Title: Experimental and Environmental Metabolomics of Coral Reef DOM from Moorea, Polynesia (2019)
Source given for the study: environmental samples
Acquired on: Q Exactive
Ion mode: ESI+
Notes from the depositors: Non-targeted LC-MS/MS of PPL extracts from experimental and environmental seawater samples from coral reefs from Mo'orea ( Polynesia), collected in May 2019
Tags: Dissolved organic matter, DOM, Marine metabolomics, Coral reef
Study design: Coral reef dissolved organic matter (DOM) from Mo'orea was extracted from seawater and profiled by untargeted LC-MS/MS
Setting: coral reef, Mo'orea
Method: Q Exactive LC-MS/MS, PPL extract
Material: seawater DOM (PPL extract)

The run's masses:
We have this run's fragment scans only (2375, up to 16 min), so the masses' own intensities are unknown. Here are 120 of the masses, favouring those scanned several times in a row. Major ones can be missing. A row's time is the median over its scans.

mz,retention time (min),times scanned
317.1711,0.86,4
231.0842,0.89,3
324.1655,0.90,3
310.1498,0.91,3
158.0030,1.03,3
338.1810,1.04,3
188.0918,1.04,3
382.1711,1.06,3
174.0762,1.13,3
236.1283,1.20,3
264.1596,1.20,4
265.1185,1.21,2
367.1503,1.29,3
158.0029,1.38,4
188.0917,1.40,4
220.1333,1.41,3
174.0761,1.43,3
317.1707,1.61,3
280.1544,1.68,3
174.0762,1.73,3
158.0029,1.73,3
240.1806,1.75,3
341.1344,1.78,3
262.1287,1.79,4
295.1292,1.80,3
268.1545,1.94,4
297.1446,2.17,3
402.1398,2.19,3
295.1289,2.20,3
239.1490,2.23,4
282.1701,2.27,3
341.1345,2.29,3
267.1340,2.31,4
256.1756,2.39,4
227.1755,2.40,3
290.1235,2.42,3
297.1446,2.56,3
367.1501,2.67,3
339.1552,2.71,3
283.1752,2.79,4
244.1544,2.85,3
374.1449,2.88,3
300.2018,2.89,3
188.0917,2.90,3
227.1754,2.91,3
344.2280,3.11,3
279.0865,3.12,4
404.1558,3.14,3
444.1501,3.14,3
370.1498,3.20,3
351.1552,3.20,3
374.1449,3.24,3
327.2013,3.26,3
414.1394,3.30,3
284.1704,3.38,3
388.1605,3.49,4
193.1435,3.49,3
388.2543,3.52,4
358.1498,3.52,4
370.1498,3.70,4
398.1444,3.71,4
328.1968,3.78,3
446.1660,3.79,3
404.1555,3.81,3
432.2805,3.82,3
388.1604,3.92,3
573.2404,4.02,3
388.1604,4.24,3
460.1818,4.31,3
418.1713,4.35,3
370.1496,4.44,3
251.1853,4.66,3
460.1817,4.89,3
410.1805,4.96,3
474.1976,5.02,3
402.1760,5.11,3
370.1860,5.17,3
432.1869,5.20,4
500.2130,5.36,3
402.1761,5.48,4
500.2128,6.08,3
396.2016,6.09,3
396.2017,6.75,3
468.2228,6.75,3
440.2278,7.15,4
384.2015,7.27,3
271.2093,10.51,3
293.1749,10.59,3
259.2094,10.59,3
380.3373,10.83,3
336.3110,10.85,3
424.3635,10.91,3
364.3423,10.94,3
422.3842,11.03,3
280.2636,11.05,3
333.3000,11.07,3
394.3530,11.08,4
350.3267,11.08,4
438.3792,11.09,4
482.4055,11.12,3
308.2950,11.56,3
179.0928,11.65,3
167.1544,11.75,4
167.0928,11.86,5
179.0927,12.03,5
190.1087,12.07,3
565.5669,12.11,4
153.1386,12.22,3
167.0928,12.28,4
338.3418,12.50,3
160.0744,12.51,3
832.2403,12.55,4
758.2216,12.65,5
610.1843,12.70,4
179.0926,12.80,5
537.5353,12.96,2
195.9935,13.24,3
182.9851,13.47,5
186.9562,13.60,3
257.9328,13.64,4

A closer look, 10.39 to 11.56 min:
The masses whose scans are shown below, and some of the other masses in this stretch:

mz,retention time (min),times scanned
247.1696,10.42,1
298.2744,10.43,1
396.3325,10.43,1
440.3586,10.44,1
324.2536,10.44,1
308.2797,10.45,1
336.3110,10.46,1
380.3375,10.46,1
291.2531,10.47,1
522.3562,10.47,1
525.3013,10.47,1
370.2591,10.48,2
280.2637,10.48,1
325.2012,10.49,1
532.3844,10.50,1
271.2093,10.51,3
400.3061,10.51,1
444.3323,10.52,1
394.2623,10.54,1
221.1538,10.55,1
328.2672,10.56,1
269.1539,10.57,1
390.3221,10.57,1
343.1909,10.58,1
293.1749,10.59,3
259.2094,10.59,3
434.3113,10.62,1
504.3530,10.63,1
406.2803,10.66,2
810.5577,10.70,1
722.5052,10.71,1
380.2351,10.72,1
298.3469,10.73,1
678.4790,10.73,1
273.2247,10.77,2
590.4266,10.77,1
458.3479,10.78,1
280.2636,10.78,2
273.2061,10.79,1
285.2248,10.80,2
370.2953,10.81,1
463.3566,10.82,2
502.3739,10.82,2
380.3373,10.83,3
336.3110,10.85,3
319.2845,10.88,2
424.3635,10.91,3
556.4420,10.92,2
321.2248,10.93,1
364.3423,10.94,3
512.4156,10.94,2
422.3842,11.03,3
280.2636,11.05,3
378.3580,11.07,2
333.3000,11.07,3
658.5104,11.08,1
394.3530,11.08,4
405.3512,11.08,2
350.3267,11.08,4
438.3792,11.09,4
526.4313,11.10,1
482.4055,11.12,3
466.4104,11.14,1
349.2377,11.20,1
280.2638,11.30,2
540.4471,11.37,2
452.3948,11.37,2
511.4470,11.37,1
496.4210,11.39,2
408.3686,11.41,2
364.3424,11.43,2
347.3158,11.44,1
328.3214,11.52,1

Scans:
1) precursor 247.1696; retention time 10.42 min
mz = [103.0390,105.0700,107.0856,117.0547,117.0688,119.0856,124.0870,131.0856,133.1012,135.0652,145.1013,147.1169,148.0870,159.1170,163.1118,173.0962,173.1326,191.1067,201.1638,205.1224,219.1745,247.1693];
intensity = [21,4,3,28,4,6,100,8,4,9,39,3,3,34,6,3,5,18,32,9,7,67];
Composition C16H23O2+; not identified further.

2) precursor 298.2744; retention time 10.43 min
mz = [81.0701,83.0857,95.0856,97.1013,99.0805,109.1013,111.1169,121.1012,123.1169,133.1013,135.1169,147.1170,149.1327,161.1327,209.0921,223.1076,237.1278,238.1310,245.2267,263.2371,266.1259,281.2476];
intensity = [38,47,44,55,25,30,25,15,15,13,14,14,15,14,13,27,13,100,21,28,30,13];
Composition C18H36NO2+; not identified further. Estimated probability 1.00.
Assigned peaks:
- 81.0701 C6H9+
- 83.0857 C6H11+
- 95.0856 C7H11+
- 97.1013 C7H13+
- 99.0805 C6H11O+
- 109.1013 C8H13+
- 111.1169 C8H15+
- 121.1012 C9H13+
- 123.1169 C9H15+
- 133.1013 C10H13+
- 135.1169 C10H15+
- 147.1170 C11H15+
- 149.1327 C11H17+
- 161.1327 C12H17+
- 245.2267 C18H29+ (loss of 2 H2O + NH3)
- 263.2371 C18H31O+ (loss of H2O + NH3)
- 281.2476 C18H33O2+ (loss of NH3)

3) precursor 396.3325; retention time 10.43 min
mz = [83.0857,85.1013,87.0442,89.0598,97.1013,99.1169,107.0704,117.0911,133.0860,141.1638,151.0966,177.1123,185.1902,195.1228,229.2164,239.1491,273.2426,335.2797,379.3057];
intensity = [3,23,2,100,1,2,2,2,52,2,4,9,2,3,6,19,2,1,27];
Tentatively 2-[2-[2-[2-(2-decoxyethoxy)ethoxy]ethoxy]ethoxy]ethanol, CCCCCCCCCCOCCOCCOCCOCCOCCO or a related isomer (C20H42O6, [M+NH4]+). Estimated probability 0.52. Class: Organooxygen compounds.
Assigned peaks:
- 85.1013 C6H13+
- 89.0598 C4H9O2+
- 133.0860 C6H13O3+
- 177.1123 C8H17O4+
- 239.1491 C10H23O6+
- 379.3057 C20H43O6+ (loss of NH3)

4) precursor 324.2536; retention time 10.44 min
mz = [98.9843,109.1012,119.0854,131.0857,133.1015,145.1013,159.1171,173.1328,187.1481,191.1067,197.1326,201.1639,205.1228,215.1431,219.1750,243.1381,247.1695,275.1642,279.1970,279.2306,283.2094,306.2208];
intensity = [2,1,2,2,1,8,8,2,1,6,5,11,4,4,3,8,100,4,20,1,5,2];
C19H34NO3+; most likely C19H30O3 as [M+NH4]+. No structure assigned. Estimated probability 0.86.
Assigned peaks:
- 145.1013 C11H13+
- 159.1171 C12H15+
- 247.1695 C16H23O2+

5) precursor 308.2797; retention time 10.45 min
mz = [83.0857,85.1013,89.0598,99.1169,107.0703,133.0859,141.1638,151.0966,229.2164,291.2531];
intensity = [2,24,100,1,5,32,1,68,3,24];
Tentatively 2-[2-(2-decoxyethoxy)ethoxy]ethanol, CCCCCCCCCCOCCOCCOCCO or a related isomer (C16H34O4, [M+NH4]+). Estimated probability 0.56. Class: Organooxygen compounds.
Assigned peaks:
- 85.1013 C6H13+
- 107.0703 C4H11O3+
- 151.0966 C6H15O4+
- 291.2531 C16H35O4+ (loss of NH3)

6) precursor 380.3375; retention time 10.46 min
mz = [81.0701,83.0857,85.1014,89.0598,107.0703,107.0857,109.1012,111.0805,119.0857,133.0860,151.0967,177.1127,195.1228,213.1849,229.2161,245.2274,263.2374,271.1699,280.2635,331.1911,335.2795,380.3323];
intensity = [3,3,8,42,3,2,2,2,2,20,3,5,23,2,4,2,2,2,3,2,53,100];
Mass differences fit C2H7N to 335.2795. Fragments with one fitting formula: 151.0967 C6H15O4+, 133.0860 C6H13O3+, 107.0703 C4H11O3+, 89.0598 C4H9O2+, 85.1014 C6H13+, 83.0857 C6H11+, 81.0701 C6H9+.

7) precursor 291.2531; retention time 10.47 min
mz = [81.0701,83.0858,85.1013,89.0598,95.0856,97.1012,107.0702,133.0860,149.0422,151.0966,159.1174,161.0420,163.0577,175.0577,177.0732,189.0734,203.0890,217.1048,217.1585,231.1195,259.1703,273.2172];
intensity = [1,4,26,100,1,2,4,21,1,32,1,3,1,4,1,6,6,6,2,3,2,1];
Elutes with scan 5, and together they fit one molecule, C16H34O4, as [M+NH4]+ there and [M+H]+ here. Tentatively 2-[2-(2-decoxyethoxy)ethoxy]ethanol, CCCCCCCCCCOCCOCCOCCO or a related isomer (C16H34O4, [M+H]+). Estimated probability 0.55.
Assigned peaks:
- 85.1013 C6H13+
- 107.0702 C4H11O3+
- 151.0966 C6H15O4+

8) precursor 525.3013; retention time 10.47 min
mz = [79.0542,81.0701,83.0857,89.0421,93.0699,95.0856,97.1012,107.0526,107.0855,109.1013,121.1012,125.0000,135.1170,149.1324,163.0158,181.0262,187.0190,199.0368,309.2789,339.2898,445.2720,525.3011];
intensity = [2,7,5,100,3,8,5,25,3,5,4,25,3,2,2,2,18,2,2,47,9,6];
Fragments with one fitting formula: 95.0856 C7H11+, 81.0701 C6H9+. Tentative formulas, best first: C25H50O7PS+, score 0.10.

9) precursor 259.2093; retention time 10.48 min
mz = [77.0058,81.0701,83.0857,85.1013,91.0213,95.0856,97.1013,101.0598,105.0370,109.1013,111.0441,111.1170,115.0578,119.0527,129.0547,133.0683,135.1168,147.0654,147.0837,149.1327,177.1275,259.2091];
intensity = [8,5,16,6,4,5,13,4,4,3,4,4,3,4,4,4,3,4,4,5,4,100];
C15H31OS+; most likely C15H30OS as [M+H]+. No structure assigned. Estimated probability 0.88.
Assigned peaks:
- 77.0058 C2H5OS+
- 81.0701 C6H9+
- 83.0857 C6H11+
- 85.1013 C6H13+
- 91.0213 C3H7OS+
- 95.0856 C7H11+
- 97.1013 C7H13+
- 105.0370 C4H9OS+
- 109.1013 C8H13+
- 111.1170 C8H15+
- 115.0578 C6H11S+
- 119.0527 C5H11OS+
- 133.0683 C6H13OS+
- 135.1168 C10H15+
- 147.0837 C7H15OS+
- 259.2091 precursor

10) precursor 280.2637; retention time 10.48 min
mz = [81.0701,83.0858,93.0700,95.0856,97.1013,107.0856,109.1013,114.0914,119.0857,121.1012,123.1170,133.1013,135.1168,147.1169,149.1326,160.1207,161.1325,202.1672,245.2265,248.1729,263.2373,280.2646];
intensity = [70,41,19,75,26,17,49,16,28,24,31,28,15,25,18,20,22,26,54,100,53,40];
Composition C18H34NO+; not identified further. Estimated probability 0.99.
Assigned peaks:
- 81.0701 C6H9+
- 83.0858 C6H11+
- 93.0700 C7H9+
- 95.0856 C7H11+
- 97.1013 C7H13+
- 107.0856 C8H11+
- 109.1013 C8H13+
- 114.0914 C6H12NO+
- 119.0857 C9H11+
- 121.1012 C9H13+
- 123.1170 C9H15+
- 133.1013 C10H13+
- 135.1168 C10H15+
- 147.1169 C11H15+
- 149.1326 C11H17+
- 245.2265 C18H29+ (loss of H2O + NH3)
- 263.2373 C18H31O+ (loss of NH3)
- 280.2646 precursor

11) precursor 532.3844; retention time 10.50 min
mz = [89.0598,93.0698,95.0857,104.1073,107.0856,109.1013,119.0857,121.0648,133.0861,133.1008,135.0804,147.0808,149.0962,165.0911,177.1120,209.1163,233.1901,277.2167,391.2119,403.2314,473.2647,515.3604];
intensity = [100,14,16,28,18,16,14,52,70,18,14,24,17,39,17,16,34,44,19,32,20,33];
Composition C28H54NO8+; not identified further. A better scan would help confirm this. Estimated probability 0.97.
Assigned peaks:
- 93.0698 C7H9+
- 95.0857 C7H11+
- 107.0856 C8H11+
- 109.1013 C8H13+
- 119.0857 C9H11+
- 121.0648 C8H9O+
- 133.1008 C10H13+
- 135.0804 C9H11O+
- 147.0808 C10H11O+
- 149.0962 C10H13O+
- 165.0911 C10H13O2+
- 233.1901 C16H25O+
- 277.2167 C18H29O2+

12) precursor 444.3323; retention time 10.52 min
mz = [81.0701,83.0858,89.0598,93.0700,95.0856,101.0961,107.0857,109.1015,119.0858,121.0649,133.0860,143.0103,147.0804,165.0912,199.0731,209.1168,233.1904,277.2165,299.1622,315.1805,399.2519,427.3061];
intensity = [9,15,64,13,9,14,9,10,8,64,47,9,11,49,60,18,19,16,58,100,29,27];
Tentatively CC(C)(C)CC(C)(C)c1ccc(OCCOCCOCCOCCOCCO)cc1 or a related isomer (C24H42O6, [M+NH4]+). Estimated probability 0.52.
Assigned peaks:
- 81.0701 C6H9+
- 83.0858 C6H11+
- 93.0700 C7H9+
- 95.0856 C7H11+
- 101.0961 C6H13O+
- 107.0857 C8H11+
- 109.1015 C8H13+
- 119.0858 C9H11+
- 121.0649 C8H9O+
- 147.0804 C10H11O+
- 165.0912 C10H13O2+
- 209.1168 C12H17O3+
- 233.1904 C16H25O+
- 315.1805 C16H27O6+
- 427.3061 C24H43O6+ (loss of NH3)
Ranked candidates for C24H42O6 [M+NH4]+:
- 0.35 CC(C)(C)CC(C)(C)c1ccc(OCCOCCOCCOCCOCCO)cc1
- 0.65 something else

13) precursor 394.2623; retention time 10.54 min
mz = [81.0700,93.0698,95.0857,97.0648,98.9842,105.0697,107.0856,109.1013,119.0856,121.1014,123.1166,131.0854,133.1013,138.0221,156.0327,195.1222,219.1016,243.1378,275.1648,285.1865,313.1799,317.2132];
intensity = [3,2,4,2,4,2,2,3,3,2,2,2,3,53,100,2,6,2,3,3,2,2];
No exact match. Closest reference: Tau-C16:0, CCCCCCCCCCCCCCCC(=O)NCCS(=O)(=O)O ([M+H]+ 364.2516), shifted by +30.0106 (+CH2O). (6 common, 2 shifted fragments) That gives C19H39NO5S ([M+H]+). The formula is firmer than the structure.
Assigned peaks:
- 81.0700 C6H9+
- 95.0857 C7H11+
- 109.1013 C8H13+
- 123.1166 C9H15+
- 138.0221 C3H8NO3S+
- 156.0327 C3H10NO4S+

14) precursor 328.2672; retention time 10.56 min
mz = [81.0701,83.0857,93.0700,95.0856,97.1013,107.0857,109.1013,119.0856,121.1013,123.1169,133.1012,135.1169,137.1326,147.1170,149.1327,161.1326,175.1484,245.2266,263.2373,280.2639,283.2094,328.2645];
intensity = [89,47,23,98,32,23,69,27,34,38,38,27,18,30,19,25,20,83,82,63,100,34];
Mass differences fit C2H7N to 283.2094, CH4S to 280.2639. Tentative formulas, best first: C19H38NOS+, score 0.80. The first would be C19H37NOS as [M+H]+. Under C19H38NOS+: fragments: 283.2094 C17H31OS+, 280.2639 C18H34NO+, 263.2373 C18H31O+, 245.2266 C18H29+, 175.1484 C13H19+, 161.1326 C12H17+, 149.1327 C11H17+, 147.1170 C11H15+, 137.1326 C10H17+, 135.1169 C10H15+, 133.1012 C10H13+, 123.1169 C9H15+, 121.1013 C9H13+, 119.0856 C9H11+, 109.1013 C8H13+, 107.0857 C8H11+, 97.1013 C7H13+, 95.0856 C7H11+, 93.0700 C7H9+, 83.0857 C6H11+, 81.0701 C6H9+.

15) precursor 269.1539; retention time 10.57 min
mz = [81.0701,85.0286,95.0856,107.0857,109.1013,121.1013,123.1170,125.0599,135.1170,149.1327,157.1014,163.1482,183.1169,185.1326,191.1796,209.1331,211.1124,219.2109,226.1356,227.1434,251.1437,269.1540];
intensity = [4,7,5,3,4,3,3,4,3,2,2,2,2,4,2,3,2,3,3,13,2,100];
Composition C18H21O2+; not identified further. Estimated probability 0.99.
Assigned peaks:
- 81.0701 C6H9+
- 85.0286 C4H5O2+
- 95.0856 C7H11+
- 107.0857 C8H11+
- 109.1013 C8H13+
- 121.1013 C9H13+
- 123.1170 C9H15+
- 125.0599 C7H9O2+
- 135.1170 C10H15+
- 149.1327 C11H17+
- 157.1014 C12H13+
- 183.1169 C14H15+ (loss of C4H6O2)
- 185.1326 C14H17+ (loss of C4H4O2)
- 209.1331 C16H17+ (loss of C2H4O2)
- 211.1124 C15H15O+ (loss of C3H6O)
- 226.1356 C16H18O+•
- 227.1434 C16H19O+ (loss of C2H2O)
- 251.1437 C18H19O+ (loss of H2O)
- 269.1540 precursor

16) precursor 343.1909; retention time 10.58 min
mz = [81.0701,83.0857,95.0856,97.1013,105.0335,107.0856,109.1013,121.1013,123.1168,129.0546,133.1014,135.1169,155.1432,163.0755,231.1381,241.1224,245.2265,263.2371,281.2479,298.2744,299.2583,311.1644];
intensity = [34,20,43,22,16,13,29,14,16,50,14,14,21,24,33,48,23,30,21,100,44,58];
C21H27O4+; most likely C21H26O4 as [M+H]+. No structure assigned. Estimated probability 0.82.
Assigned peaks:
- 81.0701 C6H9+
- 83.0857 C6H11+
- 95.0856 C7H11+
- 97.1013 C7H13+
- 105.0335 C7H5O+
- 107.0856 C8H11+
- 109.1013 C8H13+
- 121.1013 C9H13+
- 123.1168 C9H15+
- 129.0546 C6H9O3+
- 133.1014 C10H13+
- 135.1169 C10H15+
- 155.1432 C10H19O+
- 163.0755 C10H11O2+
- 231.1381 C15H19O2+
- 241.1224 C16H17O2+
- 311.1644 C20H23O3+ (loss of CH4O)

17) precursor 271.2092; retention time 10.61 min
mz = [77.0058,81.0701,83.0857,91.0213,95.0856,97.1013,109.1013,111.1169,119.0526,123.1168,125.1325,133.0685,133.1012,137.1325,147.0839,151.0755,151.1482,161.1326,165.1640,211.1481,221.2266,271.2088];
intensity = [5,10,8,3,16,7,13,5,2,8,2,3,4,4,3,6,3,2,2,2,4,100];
C16H31OS+; most likely C16H30OS as [M+H]+. No structure assigned. Estimated probability 0.86.
Assigned peaks:
- 77.0058 C2H5OS+
- 81.0701 C6H9+
- 83.0857 C6H11+
- 91.0213 C3H7OS+
- 95.0856 C7H11+
- 97.1013 C7H13+
- 109.1013 C8H13+
- 111.1169 C8H15+
- 119.0526 C5H11OS+
- 123.1168 C9H15+
- 125.1325 C9H17+
- 133.0685 C6H13OS+
- 133.1012 C10H13+
- 137.1325 C10H17+
- 147.0839 C7H15OS+
- 151.1482 C11H19+
- 165.1640 C12H21+
- 221.2266 C16H29+ (loss of H2OS)
- 271.2088 precursor

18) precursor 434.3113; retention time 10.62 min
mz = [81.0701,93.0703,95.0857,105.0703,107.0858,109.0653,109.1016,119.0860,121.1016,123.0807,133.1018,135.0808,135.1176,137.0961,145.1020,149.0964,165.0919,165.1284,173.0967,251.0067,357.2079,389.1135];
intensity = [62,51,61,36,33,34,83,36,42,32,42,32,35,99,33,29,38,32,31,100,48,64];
Best ion formula, uncertain: C22H44NO7+. A better scan would help confirm this. Estimated probability 0.71.
Assigned peaks:
- 81.0701 C6H9+
- 93.0703 C7H9+
- 95.0857 C7H11+
- 105.0703 C8H9+
- 107.0858 C8H11+
- 109.0653 C7H9O+
- 109.1016 C8H13+
- 119.0860 C9H11+
- 121.1016 C9H13+
- 123.0807 C8H11O+
- 133.1018 C10H13+
- 135.0808 C9H11O+
- 135.1176 C10H15+
- 137.0961 C9H13O+
- 145.1020 C11H13+
- 149.0964 C10H13O+
- 165.0919 C10H13O2+
- 165.1284 C11H17O+
- 173.0967 C12H13O+

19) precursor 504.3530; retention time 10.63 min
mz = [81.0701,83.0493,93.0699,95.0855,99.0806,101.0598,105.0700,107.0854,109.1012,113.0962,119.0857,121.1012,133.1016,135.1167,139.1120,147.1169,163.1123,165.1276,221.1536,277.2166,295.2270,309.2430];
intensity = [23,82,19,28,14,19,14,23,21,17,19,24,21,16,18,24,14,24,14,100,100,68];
C26H50NO8+; most likely C26H46O8 as [M+NH4]+. No structure assigned. Estimated probability 0.83.
Assigned peaks:
- 81.0701 C6H9+
- 83.0493 C5H7O+
- 93.0699 C7H9+
- 95.0855 C7H11+
- 99.0806 C6H11O+
- 101.0598 C5H9O2+
- 105.0700 C8H9+
- 107.0854 C8H11+
- 109.1012 C8H13+
- 113.0962 C7H13O+
- 119.0857 C9H11+
- 121.1012 C9H13+
- 133.1016 C10H13+
- 135.1167 C10H15+
- 139.1120 C9H15O+
- 147.1169 C11H15+
- 163.1123 C11H15O+
- 165.1276 C11H17O+
- 221.1536 C14H21O2+
- 277.2166 C18H29O2+
- 295.2270 C18H31O3+
- 309.2430 C19H33O3+

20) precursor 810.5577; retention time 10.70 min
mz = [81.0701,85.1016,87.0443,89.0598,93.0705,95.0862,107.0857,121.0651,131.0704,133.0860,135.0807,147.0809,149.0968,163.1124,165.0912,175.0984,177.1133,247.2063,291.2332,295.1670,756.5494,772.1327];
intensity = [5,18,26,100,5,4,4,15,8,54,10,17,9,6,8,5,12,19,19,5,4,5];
Tentatively CCCCCCCCCc1ccc(OCCOCCOCCOCCOCCOCCOCCOCCOCCOCCOCCOCCOCCO)cc1 or a related isomer (C41H76O14, [M+NH4]+). Estimated probability 0.52.
Assigned peaks:
- 81.0701 C6H9+
- 85.1016 C6H13+
- 87.0443 C4H7O2+
- 89.0598 C4H9O2+
- 93.0705 C7H9+
- 95.0862 C7H11+
- 107.0857 C8H11+
- 121.0651 C8H9O+
- 131.0704 C6H11O3+
- 133.0860 C6H13O3+
- 135.0807 C9H11O+
- 147.0809 C10H11O+
- 149.0968 C10H13O+
- 163.1124 C11H15O+
- 165.0912 C10H13O2+
- 177.1133 C8H17O4+
- 247.2063 C17H27O+
- 756.5494 C38H78NO13+ (loss of C3H2O)
Ranked candidates for C41H76O14 [M+NH4]+:
- 0.23 CCCCCCCCCc1ccc(OCCOCCOCCOCCOCCOCCOCCOCCOCCOCCOCCOCCOCCO)cc1
- 0.05 CCCCCCC(C)(C)c1ccc(OCCOCCOCCOCCOCCOCCOCCOCCOCCOCCOCCOCCOCCO)cc1
- 0.05 CCC(C)CCC(CC)c1ccc(OCCOCCOCCOCCOCCOCCOCCOCCOCCOCCOCCOCCOCCO)cc1
- 0.03 CCCCCC(C)(CC)c1ccc(OCCOCCOCCOCCOCCOCCOCCOCCOCCOCCOCCOCCOCCO)cc1
- 0.64 something else

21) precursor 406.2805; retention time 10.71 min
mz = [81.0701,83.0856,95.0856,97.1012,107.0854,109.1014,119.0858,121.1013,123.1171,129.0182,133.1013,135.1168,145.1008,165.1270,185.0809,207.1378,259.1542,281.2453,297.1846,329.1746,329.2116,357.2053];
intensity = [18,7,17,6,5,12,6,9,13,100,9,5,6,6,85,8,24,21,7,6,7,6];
C20H40NO7+; most likely C20H36O7 as [M+NH4]+. No structure assigned. A better scan would help confirm this. Estimated probability 0.80.
Assigned peaks:
- 81.0701 C6H9+
- 83.0856 C6H11+
- 95.0856 C7H11+
- 97.1012 C7H13+
- 107.0854 C8H11+
- 109.1014 C8H13+
- 119.0858 C9H11+
- 121.1013 C9H13+
- 123.1171 C9H15+
- 129.0182 C5H5O4+
- 133.1013 C10H13+
- 135.1168 C10H15+
- 145.1008 C11H13+
- 165.1270 C11H17O+
- 185.0809 C9H13O4+
- 207.1378 C13H19O2+
- 259.1542 C13H23O5+

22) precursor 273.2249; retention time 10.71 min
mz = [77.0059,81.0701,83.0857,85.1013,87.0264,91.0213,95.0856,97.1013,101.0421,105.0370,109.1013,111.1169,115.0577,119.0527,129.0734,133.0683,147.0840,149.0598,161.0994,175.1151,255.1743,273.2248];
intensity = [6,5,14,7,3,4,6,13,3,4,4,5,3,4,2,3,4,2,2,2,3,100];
C16H33OS+; most likely C16H32OS as [M+H]+. No structure assigned. Estimated probability 0.89.
Assigned peaks:
- 77.0059 C2H5OS+
- 81.0701 C6H9+
- 83.0857 C6H11+
- 85.1013 C6H13+
- 87.0264 C4H7S+
- 91.0213 C3H7OS+
- 95.0856 C7H11+
- 97.1013 C7H13+
- 101.0421 C5H9S+
- 105.0370 C4H9OS+
- 109.1013 C8H13+
- 111.1169 C8H15+
- 115.0577 C6H11S+
- 119.0527 C5H11OS+
- 129.0734 C7H13S+
- 133.0683 C6H13OS+
- 147.0840 C7H15OS+
- 161.0994 C8H17OS+
- 175.1151 C9H19OS+ (loss of C7H14)
- 273.2248 precursor

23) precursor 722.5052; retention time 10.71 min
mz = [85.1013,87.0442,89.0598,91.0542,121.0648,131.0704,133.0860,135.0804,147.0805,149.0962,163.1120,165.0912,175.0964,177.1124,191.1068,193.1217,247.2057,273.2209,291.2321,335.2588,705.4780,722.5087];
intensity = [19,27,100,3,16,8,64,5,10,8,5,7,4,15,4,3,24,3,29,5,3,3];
Tentatively CCCCCCCCCc1ccc(OCCOCCOCCOCCOCCOCCOCCOCCOCCOCCOCCO)cc1 or a related isomer (C37H68O12, [M+NH4]+). Estimated probability 0.52.
Assigned peaks:
- 85.1013 C6H13+
- 87.0442 C4H7O2+
- 89.0598 C4H9O2+
- 121.0648 C8H9O+
- 131.0704 C6H11O3+
- 133.0860 C6H13O3+
- 135.0804 C9H11O+
- 147.0805 C10H11O+
- 149.0962 C10H13O+
- 163.1120 C11H15O+
- 165.0912 C10H13O2+
- 175.0964 C8H15O4+
- 177.1124 C8H17O4+
- 191.1068 C12H15O2+
- 247.2057 C17H27O+
- 291.2321 C19H31O2+
- 335.2588 C21H35O3+
- 722.5087 precursor
Ranked candidates for C37H68O12 [M+NH4]+:
- 0.34 CCCCCCCCCc1ccc(OCCOCCOCCOCCOCCOCCOCCOCCOCCOCCOCCO)cc1
- 0.09 CCCCCCC(C)(C)c1ccc(OCCOCCOCCOCCOCCOCCOCCOCCOCCOCCOCCO)cc1
- 0.04 CCC(C)CCC(CC)c1ccc(OCCOCCOCCOCCOCCOCCOCCOCCOCCOCCOCCO)cc1
- 0.53 something else

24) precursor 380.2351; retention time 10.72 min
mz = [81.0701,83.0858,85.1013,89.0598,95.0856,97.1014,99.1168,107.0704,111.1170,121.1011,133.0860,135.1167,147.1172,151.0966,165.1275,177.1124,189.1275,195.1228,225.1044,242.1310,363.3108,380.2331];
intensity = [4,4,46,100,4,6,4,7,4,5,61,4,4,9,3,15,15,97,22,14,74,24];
Fragments with one fitting formula: 151.0966 C6H15O4+, 133.0860 C6H13O3+, 107.0704 C4H11O3+, 97.1014 C7H13+, 89.0598 C4H9O2+, 85.1013 C6H13+.

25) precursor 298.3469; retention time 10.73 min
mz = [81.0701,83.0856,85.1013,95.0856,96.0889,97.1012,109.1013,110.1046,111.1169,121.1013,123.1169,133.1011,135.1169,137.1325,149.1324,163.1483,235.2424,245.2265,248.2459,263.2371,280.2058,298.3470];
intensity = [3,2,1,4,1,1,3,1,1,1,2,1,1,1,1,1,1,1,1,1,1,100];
Best ion formula, uncertain: C20H44N+.

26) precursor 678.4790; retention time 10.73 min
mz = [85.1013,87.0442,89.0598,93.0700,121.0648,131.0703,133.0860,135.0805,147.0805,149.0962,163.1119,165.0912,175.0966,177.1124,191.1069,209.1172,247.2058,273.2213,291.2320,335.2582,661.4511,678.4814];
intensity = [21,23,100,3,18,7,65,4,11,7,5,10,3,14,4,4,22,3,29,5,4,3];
Tentatively CCCCCCCCCc1ccc(OCCOCCOCCOCCOCCOCCOCCOCCOCCOCCO)cc1 or a related isomer (C35H64O11, [M+NH4]+). Estimated probability 0.52.
Assigned peaks:
- 85.1013 C6H13+
- 87.0442 C4H7O2+
- 89.0598 C4H9O2+
- 121.0648 C8H9O+
- 131.0703 C6H11O3+
- 133.0860 C6H13O3+
- 135.0805 C9H11O+
- 147.0805 C10H11O+
- 149.0962 C10H13O+
- 163.1119 C11H15O+
- 165.0912 C10H13O2+
- 177.1124 C8H17O4+
- 247.2058 C17H27O+
- 291.2320 C19H31O2+
- 335.2582 C21H35O3+
- 661.4511 C35H65O11+ (loss of NH3)
- 678.4814 precursor
Ranked candidates for C35H64O11 [M+NH4]+:
- 0.18 CCCCCCCCCc1ccc(OCCOCCOCCOCCOCCOCCOCCOCCOCCOCCO)cc1
- 0.14 CCCCCCC(C)(C)c1ccc(OCCOCCOCCOCCOCCOCCOCCOCCOCCOCCO)cc1
- 0.06 CC(C)CC(C)CC(C)c1ccc(OCCOCCOCCOCCOCCOCCOCCOCCOCCOCCO)cc1
- 0.62 something else

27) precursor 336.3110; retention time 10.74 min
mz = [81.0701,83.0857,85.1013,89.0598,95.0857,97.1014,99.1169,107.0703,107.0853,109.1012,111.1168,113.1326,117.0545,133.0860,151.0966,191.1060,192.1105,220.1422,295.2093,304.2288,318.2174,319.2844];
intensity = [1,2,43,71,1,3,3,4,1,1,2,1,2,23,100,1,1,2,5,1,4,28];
[M+NH4]+ of C18H38O4; probably Triethylene Glycol Monododecyl Ether, CCCCCCCCCCCCOCCOCCOCCO or a near isomer. Estimated probability 0.72. Class: Organooxygen compounds.
Assigned peaks:
- 85.1013 C6H13+
- 107.0703 C4H11O3+
- 151.0966 C6H15O4+
- 319.2844 C18H39O4+ (loss of NH3)

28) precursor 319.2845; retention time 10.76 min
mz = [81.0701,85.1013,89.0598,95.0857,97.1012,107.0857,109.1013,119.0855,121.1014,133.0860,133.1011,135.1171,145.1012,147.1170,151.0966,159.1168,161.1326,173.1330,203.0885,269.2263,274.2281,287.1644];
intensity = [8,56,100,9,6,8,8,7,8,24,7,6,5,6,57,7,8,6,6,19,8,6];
Appears at about the same time as scan 27, and together they fit one molecule, C18H38O4, as [M+NH4]+ there and [M+H]+ here. [M+H]+ of C18H38O4; probably Triethylene Glycol Monododecyl Ether, CCCCCCCCCCCCOCCOCCOCCO or a near isomer. Estimated probability 0.74.
Assigned peaks:
- 81.0701 C6H9+
- 85.1013 C6H13+
- 95.0857 C7H11+
- 97.1012 C7H13+
- 107.0857 C8H11+
- 109.1013 C8H13+
- 119.0855 C9H11+
- 121.1014 C9H13+
- 133.1011 C10H13+
- 135.1171 C10H15+
- 147.1170 C11H15+
- 151.0966 C6H15O4+
- 161.1326 C12H17+

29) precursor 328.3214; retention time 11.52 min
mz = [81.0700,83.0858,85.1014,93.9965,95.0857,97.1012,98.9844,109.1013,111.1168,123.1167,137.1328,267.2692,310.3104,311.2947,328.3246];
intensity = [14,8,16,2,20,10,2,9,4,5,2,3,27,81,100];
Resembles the [M+H]+ spectrum of Heptadecanoyl Ethanolamide (CCCCCCCCCCCCCCCCC(=O)NCCO, m/z 314.3054); the precursor differs by +CH2. 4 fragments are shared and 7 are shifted. That gives C20H41NO2 ([M+H]+). Suggests one more CH2 (methylated form or homolog). The link is tentative.
Assigned peaks:
- 81.0700 C6H9+
- 83.0858 C6H11+
- 85.1014 C6H13+
- 95.0857 C7H11+
- 97.1012 C7H13+
- 109.1013 C8H13+
- 111.1168 C8H15+
- 123.1167 C9H15+
- 137.1328 C10H17+
- 267.2692 C18H35O+ (loss of C2H7NO)
- 310.3104 C20H40NO+ (loss of H2O)
- 311.2947 C20H39O2+ (loss of NH3)
- 328.3246 precursor

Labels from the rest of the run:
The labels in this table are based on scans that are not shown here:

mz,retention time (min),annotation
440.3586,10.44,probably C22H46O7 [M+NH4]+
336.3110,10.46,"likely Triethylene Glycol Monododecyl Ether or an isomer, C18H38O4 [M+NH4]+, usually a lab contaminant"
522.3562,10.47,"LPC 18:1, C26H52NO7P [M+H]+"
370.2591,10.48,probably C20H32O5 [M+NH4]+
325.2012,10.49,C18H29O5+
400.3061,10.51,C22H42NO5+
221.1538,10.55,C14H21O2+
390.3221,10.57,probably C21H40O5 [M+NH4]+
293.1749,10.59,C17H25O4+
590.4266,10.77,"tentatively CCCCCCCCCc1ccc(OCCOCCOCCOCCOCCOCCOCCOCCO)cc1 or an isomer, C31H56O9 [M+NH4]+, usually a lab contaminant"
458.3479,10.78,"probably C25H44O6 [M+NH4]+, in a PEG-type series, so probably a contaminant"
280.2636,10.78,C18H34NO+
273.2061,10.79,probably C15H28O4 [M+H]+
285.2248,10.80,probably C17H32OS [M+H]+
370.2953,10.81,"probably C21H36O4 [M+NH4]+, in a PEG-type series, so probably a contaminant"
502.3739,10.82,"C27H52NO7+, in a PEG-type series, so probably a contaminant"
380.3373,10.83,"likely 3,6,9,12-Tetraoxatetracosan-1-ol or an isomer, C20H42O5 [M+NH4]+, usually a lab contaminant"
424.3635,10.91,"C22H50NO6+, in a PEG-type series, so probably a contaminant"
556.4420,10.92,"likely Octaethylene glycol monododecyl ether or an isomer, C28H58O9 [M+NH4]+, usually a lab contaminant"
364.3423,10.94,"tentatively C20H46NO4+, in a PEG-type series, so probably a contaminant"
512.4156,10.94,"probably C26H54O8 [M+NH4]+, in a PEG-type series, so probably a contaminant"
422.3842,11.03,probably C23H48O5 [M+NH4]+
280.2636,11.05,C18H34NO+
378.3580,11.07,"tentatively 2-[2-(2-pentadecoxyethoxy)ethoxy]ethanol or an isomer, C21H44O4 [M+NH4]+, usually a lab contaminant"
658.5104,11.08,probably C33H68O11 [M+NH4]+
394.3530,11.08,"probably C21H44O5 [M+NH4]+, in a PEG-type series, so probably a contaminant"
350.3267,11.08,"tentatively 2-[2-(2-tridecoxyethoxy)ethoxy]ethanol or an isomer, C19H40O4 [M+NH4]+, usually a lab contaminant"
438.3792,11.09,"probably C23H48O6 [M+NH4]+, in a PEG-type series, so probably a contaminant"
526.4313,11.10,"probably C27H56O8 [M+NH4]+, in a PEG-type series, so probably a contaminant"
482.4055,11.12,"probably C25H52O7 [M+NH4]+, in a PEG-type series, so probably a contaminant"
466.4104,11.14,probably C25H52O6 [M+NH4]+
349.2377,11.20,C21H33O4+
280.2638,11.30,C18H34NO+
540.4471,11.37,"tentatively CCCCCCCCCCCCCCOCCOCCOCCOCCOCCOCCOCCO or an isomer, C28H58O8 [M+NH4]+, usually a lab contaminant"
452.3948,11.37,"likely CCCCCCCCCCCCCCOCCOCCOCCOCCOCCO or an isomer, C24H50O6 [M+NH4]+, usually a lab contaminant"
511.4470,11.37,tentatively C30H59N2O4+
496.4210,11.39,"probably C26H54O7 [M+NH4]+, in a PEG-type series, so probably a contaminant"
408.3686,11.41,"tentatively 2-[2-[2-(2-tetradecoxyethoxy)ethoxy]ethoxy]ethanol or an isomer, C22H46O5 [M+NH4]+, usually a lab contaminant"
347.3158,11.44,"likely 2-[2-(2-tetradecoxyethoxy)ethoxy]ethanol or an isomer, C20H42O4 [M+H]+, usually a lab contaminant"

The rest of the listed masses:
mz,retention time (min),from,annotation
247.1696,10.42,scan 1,probably C16H23O2+
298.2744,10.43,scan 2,C18H36NO2+
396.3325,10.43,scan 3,"tentatively 2-[2-[2-[2-(2-decoxyethoxy)ethoxy]ethoxy]ethoxy]ethanol or an isomer, C20H42O6 [M+NH4]+, usually a lab contaminant"
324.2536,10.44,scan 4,probably C19H30O3 [M+NH4]+
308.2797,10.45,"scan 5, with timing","probably [M+NH4]+ of the molecule that gives 291.2531 (tentatively 2-[2-(2-decoxyethoxy)ethoxy]ethanol or an isomer), usually a lab contaminant"
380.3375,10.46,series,"likely an ethoxylated polymer, in a series with steps of C2H4O"
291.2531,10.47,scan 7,"tentatively 2-[2-(2-decoxyethoxy)ethoxy]ethanol or an isomer, C16H34O4 [M+H]+, usually a lab contaminant"
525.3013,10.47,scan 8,unassigned
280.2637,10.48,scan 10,C18H34NO+
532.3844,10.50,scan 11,probably C28H54NO8+
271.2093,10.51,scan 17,probably C16H30OS [M+H]+
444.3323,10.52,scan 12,"tentatively CC(C)(C)CC(C)(C)c1ccc(OCCOCCOCCOCCOCCO)cc1 or an isomer, C24H42O6 [M+NH4]+, usually a lab contaminant"
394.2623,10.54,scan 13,probably C19H39NO5S [M+H]+
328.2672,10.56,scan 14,unassigned
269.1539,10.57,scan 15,C18H21O2+
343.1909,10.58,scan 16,probably C21H26O4 [M+H]+
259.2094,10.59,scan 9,probably C15H30OS [M+H]+
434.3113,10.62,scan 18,tentatively C22H44NO7+
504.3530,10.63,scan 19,probably C26H46O8 [M+NH4]+
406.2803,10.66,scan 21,probably C20H36O7 [M+NH4]+
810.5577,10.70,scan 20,"tentatively CCCCCCCCCc1ccc(OCCOCCOCCOCCOCCOCCOCCOCCOCCOCCOCCOCCOCCO)cc1 or an isomer, C41H76O14 [M+NH4]+, usually a lab contaminant"
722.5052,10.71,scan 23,"tentatively CCCCCCCCCc1ccc(OCCOCCOCCOCCOCCOCCOCCOCCOCCOCCOCCO)cc1 or an isomer, C37H68O12 [M+NH4]+, usually a lab contaminant"
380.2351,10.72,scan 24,unassigned
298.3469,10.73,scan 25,tentatively C20H44N+
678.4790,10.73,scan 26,"tentatively CCCCCCCCCc1ccc(OCCOCCOCCOCCOCCOCCOCCOCCOCCOCCO)cc1 or an isomer, C35H64O11 [M+NH4]+, usually a lab contaminant"
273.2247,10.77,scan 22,probably C16H32OS [M+H]+
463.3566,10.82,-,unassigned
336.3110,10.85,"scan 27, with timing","probably [M+NH4]+ of the molecule that gives 319.2845 (likely Triethylene Glycol Monododecyl Ether or an isomer), usually a lab contaminant"
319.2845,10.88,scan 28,"likely Triethylene Glycol Monododecyl Ether or an isomer, C18H38O4 [M+H]+, usually a lab contaminant"
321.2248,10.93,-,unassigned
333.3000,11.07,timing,"probably [M+H]+ of the molecule that gives 350.3267 (tentatively 2-[2-(2-tridecoxyethoxy)ethoxy]ethanol or an isomer), usually a lab contaminant"
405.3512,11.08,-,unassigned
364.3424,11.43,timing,"probably [M+NH4]+ of the molecule that gives 347.3158 (likely 2-[2-(2-tetradecoxyethoxy)ethoxy]ethanol or an isomer), usually a lab contaminant"
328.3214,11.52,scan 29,probably C20H41NO2 [M+H]+

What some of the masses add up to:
- At 10.47 min, 2 masses probably come from one molecule, tentatively 2-[2-(2-decoxyethoxy)ethoxy]ethanol or an isomer (C16H34O4), usually a lab contaminant: 291.2531 [M+H]+ and 308.2797 [M+NH4]+.
- At 10.88 min, 2 masses probably come from one molecule, likely Triethylene Glycol Monododecyl Ether or an isomer (C18H38O4), usually a lab contaminant: 319.2845 [M+H]+ and 336.3110 [M+NH4]+.
- At 11.08 min, 2 masses probably come from one molecule, tentatively 2-[2-(2-tridecoxyethoxy)ethoxy]ethanol or an isomer (C19H40O4), usually a lab contaminant: 350.3267 [M+NH4]+ and 333.3000 [M+H]+.
- At 11.44 min, 2 masses probably come from one molecule, likely 2-[2-(2-tetradecoxyethoxy)ethoxy]ethanol or an isomer (C20H42O4), usually a lab contaminant: 347.3158 [M+H]+ and 364.3424 [M+NH4]+.